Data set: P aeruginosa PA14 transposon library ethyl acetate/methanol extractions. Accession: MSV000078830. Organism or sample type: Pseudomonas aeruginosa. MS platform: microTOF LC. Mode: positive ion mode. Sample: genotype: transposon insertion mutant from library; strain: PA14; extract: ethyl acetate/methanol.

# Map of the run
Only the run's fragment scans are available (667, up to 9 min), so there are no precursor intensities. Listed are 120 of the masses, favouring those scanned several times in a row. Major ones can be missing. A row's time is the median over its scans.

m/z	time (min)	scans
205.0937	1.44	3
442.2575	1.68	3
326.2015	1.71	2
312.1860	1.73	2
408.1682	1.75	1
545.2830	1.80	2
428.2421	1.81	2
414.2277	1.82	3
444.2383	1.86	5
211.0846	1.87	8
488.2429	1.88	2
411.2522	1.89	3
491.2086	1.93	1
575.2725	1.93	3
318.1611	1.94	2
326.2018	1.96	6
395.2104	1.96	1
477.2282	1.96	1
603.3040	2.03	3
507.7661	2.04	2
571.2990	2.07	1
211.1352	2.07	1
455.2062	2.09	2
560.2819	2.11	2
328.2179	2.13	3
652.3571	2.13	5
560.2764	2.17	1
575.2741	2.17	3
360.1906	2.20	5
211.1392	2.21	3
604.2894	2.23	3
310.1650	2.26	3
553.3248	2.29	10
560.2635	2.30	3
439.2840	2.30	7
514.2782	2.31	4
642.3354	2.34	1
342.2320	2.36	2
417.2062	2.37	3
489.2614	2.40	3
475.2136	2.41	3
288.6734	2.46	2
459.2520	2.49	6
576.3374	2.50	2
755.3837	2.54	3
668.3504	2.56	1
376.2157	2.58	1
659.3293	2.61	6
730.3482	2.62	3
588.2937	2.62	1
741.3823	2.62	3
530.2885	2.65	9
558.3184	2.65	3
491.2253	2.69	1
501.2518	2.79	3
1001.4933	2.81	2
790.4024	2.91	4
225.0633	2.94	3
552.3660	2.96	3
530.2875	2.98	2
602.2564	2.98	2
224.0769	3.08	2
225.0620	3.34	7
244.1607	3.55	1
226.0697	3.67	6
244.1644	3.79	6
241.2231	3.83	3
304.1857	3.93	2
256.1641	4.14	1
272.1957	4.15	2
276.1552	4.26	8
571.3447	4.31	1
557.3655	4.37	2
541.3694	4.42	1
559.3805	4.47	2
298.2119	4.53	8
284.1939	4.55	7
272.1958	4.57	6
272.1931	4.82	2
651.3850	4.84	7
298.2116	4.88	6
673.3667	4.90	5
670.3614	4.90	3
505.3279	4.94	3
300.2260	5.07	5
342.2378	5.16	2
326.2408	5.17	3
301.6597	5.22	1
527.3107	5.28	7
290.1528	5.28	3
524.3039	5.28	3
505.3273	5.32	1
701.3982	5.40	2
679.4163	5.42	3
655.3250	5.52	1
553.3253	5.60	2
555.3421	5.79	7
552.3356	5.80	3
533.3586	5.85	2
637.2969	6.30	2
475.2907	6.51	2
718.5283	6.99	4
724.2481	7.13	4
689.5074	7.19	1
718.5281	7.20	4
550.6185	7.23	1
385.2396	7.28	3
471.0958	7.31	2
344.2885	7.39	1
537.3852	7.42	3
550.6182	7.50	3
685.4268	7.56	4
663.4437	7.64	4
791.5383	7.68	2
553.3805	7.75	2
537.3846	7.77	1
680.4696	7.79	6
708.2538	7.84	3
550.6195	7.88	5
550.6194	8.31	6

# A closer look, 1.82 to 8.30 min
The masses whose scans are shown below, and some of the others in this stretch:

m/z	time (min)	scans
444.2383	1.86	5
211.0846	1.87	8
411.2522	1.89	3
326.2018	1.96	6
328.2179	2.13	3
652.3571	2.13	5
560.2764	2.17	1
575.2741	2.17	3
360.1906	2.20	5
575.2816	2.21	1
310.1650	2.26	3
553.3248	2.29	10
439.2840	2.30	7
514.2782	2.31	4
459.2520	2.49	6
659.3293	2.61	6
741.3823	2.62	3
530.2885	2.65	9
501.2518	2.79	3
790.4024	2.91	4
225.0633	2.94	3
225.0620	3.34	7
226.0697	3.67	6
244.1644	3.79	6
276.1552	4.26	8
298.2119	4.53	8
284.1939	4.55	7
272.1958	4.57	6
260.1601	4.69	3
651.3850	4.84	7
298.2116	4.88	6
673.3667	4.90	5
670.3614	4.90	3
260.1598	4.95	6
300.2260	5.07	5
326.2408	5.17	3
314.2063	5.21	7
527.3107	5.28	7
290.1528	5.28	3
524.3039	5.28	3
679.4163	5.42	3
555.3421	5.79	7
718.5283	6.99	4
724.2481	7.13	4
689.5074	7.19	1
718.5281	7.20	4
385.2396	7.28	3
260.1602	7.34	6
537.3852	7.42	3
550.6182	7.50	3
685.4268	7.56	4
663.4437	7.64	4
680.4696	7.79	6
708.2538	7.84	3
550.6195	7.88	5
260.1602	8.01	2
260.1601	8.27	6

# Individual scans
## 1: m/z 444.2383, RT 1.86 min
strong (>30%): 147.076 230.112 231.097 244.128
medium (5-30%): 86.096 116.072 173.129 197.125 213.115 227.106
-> Best ion formula, uncertain: C25H34NO6+. The call may need more than this one scan.
Peaks:
  227.106 C15H15O2+

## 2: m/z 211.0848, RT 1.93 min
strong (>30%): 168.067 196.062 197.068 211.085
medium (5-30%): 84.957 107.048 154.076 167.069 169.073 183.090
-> [M+H]+ of C13H10N2O, probably Pyocyanin, C[n+]1c2ccccc2nc2c([O-])cccc21. Class: Diazanaphthalenes.
Peaks:
  211.085 precursor
  183.090 C12H11N2+ loss of CO
  107.048 C7H7O+
Candidates for C13H10N2O [M+H]+, with the chance of each:
  Pyocyanin, C[n+]1c2ccccc2nc2c([O-])cccc21, p=0.86
  not listed, p=0.14

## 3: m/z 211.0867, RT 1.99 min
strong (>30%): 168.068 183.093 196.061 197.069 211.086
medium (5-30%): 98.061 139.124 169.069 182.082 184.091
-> [M+H]+ of C13H10N2O, probably Pyocyanin, C[n+]1c2ccccc2nc2c([O-])cccc21. Class: Diazanaphthalenes.
Peaks:
  211.086 precursor
  197.069 C12H9N2O+ loss of CH2
  183.093 C12H11N2+ loss of CO
Candidates for C13H10N2O [M+H]+, with the chance of each:
  Pyocyanin, C[n+]1c2ccccc2nc2c([O-])cccc21, p=0.86
  not listed, p=0.14

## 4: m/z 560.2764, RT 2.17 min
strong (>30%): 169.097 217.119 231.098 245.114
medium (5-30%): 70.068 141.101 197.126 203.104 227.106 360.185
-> Tentatively CC(N)C(=O)N1CCCC1C(=O)NC(Cc1ccccc1)C(=O)N1CCCC1C(=O)NC(CCC(=O)O)C(=O)O or a related isomer (C27H37N5O8, [M+H]+). A better scan would help confirm this.
Peaks:
  360.185 C14H26N5O6+
  231.098 C9H15N2O5+
  227.106 C15H15O2+
  217.119 C9H17N2O4+
  197.126 C5H17N4O4+
  169.097 C8H13N2O2+
  141.101 C7H13N2O+

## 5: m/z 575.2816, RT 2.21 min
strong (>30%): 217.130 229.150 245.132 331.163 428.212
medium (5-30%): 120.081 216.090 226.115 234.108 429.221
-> [M+H]+ of C27H38N6O8; probably NC(=O)CCC(NC(=O)C1CCCN1C(=O)C1CCCN1C(=O)C(N)Cc1ccccc1)C(=O)NC(CO)C(=O)O or a near isomer. Class: Polypeptides.
Peaks:
  245.132 C19H17+
  234.108 C8H16N3O5+
  226.115 C5H16N5O5+
  217.130 C8H17N4O3+
  120.081 C8H10N+

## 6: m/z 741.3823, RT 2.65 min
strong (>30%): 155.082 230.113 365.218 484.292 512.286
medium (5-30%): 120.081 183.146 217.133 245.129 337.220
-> Best ion formula, uncertain: C37H53N6O10+. This ion alone may not settle the call.
Peaks:
  245.129 C14H17N2O2+
  230.113 C9H16N3O4+
  217.133 C13H17N2O+
  155.082 C7H11N2O2+
  120.081 C8H10N+

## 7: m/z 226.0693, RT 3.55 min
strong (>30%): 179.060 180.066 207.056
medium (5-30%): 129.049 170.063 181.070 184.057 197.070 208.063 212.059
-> Best structure, with high confidence: phenazine-1-carboxylic acid, O=C(O)c1cccc2nc3ccccc3nc12 (C13H8N2O2, [M+H]+). Class: Diazanaphthalenes. What was isolated is the M+1 isotope of that ion.

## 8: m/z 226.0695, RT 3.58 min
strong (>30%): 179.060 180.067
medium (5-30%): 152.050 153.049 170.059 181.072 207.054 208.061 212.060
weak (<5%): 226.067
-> [M+H]+ of C13H8N2O2, probably phenazine-1-carboxylic acid, O=C(O)c1cccc2nc3ccccc3nc12. What was isolated is the M+1 isotope of that ion.

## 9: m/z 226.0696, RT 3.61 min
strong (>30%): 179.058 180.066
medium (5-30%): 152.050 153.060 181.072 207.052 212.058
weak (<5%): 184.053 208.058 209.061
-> Ion formula C13H9N2O2+; adduct and structure open. What was isolated is the M+1 isotope of that ion.

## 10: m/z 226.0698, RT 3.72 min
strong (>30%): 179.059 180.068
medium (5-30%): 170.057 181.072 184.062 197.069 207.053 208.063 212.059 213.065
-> [M+H]+ of C13H8N2O2, probably phenazine-1-carboxylic acid, O=C(O)c1cccc2nc3ccccc3nc12. Class: Diazanaphthalenes. What was isolated is the M+1 isotope of that ion.

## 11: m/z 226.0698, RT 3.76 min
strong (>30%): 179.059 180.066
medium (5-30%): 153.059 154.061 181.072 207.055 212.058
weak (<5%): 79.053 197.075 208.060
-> [M+H]+ of C13H8N2O2, probably phenazine-1-carboxylic acid, O=C(O)c1cccc2nc3ccccc3nc12. What was isolated is the M+1 isotope of that ion.

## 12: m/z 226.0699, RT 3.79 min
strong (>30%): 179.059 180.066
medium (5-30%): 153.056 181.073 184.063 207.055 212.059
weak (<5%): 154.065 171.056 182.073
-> [M+H]+ of C13H8N2O2, probably phenazine-1-carboxylic acid, O=C(O)c1cccc2nc3ccccc3nc12. Class: Diazanaphthalenes. What was isolated is the M+1 isotope of that ion.

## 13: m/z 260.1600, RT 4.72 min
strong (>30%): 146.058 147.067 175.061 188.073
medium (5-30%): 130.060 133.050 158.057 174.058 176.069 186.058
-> Probably not a sample metabolite as such: calcium adduct ion, CaC14H24N2+.

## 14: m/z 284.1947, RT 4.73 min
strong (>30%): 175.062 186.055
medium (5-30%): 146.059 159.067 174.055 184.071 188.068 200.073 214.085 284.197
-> Probably not a sample metabolite as such: calcium adduct ion, CaC13H30N3O+.

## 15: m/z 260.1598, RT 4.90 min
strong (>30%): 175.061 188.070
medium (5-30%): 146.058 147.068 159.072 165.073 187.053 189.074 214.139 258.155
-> Probably not a sample metabolite as such: calcium adduct ion, CaC14H24N2+.

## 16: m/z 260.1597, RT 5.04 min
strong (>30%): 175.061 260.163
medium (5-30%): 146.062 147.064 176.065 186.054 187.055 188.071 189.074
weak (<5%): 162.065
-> Probably not a sample metabolite as such: calcium adduct ion, CaC14H24N2+.

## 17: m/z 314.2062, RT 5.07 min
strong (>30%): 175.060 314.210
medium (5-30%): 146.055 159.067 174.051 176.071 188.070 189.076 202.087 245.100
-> Probably not a sample metabolite as such: magnesium adduct ion, MgC16H33NOCl+.

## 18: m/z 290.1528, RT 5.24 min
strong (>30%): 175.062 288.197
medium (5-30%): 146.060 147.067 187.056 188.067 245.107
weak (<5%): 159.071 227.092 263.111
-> Probably not a sample metabolite as such: calcium adduct ion, CaC13H29NOCl+.

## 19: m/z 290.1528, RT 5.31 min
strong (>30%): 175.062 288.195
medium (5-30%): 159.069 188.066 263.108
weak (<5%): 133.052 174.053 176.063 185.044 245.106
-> Probably not a sample metabolite as such: calcium adduct ion, CaC13H29NOCl+.

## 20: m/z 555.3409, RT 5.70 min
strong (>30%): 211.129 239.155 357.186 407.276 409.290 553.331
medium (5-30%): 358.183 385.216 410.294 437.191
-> Best ion formula, uncertain: C28H50NaO9+. What was isolated is the M+2 isotope of that ion.

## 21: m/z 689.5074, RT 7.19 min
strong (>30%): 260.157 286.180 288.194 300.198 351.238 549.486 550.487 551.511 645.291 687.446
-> Tentatively CCCCCCC=CCCCCCCCC(=O)OC(COC(=O)CCCCCCCCCCCCCCC)COP(=O)(O)OCCC or a related isomer (C38H73O8P, [M+H]+).

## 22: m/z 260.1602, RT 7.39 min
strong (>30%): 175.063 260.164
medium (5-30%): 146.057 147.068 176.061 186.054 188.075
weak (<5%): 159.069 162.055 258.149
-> Probably not a sample metabolite as such: calcium adduct ion, CaC14H24N2+.

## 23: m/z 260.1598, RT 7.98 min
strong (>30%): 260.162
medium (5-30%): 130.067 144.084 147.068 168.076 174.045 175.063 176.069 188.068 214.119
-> Probably not a sample metabolite as such: calcium adduct ion, CaC14H24N2+.

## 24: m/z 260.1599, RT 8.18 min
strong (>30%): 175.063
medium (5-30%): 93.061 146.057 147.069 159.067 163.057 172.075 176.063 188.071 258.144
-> Probably not a sample metabolite as such: calcium adduct ion, CaC14H24N2+.

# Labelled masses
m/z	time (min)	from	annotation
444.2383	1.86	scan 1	tentatively C25H34NO6+
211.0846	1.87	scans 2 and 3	likely Pyocyanin, C13H10N2O [M+H]+
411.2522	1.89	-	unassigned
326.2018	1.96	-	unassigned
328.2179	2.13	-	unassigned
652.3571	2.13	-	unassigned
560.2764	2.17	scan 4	tentatively CC(N)C(=O)N1CCCC1C(=O)NC(Cc1ccccc1)C(=O)N1CCCC1C(=O)NC(CCC(=O)O)C(=O)O or an isomer, C27H37N5O8 [M+H]+
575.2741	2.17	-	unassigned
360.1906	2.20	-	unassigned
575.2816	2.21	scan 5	likely NC(=O)CCC(NC(=O)C1CCCN1C(=O)C1CCCN1C(=O)C(N)Cc1ccccc1)C(=O)NC(CO)C(=O)O or an isomer, C27H38N6O8 [M+H]+
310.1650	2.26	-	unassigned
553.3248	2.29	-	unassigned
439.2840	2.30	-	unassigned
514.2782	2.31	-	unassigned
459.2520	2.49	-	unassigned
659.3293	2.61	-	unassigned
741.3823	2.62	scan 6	tentatively C37H53N6O10+
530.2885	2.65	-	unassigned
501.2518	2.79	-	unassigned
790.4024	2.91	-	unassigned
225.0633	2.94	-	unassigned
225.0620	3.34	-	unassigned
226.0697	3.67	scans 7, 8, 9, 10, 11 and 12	perhaps an isotope peak of C13H9N2O2+
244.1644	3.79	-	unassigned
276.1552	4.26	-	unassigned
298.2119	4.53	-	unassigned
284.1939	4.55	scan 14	probably a calcium adduct ion
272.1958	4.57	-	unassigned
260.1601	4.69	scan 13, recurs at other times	probably a calcium adduct ion (perhaps background, or a peak's tail)
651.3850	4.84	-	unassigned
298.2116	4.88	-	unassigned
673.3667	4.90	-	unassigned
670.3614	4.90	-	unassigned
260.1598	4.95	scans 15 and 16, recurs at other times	probably a calcium adduct ion (perhaps background, or a peak's tail)
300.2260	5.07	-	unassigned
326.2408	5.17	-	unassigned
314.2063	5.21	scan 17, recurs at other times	probably a magnesium adduct ion (perhaps background, or a peak's tail)
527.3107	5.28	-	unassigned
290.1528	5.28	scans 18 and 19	probably a calcium adduct ion
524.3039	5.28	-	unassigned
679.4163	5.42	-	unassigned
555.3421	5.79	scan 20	perhaps an isotope peak of C28H50NaO9+
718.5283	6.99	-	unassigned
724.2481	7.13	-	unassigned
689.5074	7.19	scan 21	tentatively CCCCCCC=CCCCCCCCC(=O)OC(COC(=O)CCCCCCCCCCCCCCC)COP(=O)(O)OCCC or an isomer, C38H73O8P [M+H]+
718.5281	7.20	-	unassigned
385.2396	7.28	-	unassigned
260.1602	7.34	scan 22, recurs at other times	probably a calcium adduct ion (perhaps background, or a peak's tail)
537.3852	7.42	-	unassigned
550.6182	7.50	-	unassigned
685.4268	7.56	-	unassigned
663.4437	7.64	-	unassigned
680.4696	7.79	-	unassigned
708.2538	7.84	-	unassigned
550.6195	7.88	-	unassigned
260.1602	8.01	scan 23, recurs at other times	probably a calcium adduct ion (perhaps background, or a peak's tail)
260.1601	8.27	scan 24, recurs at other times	probably a calcium adduct ion (perhaps background, or a peak's tail)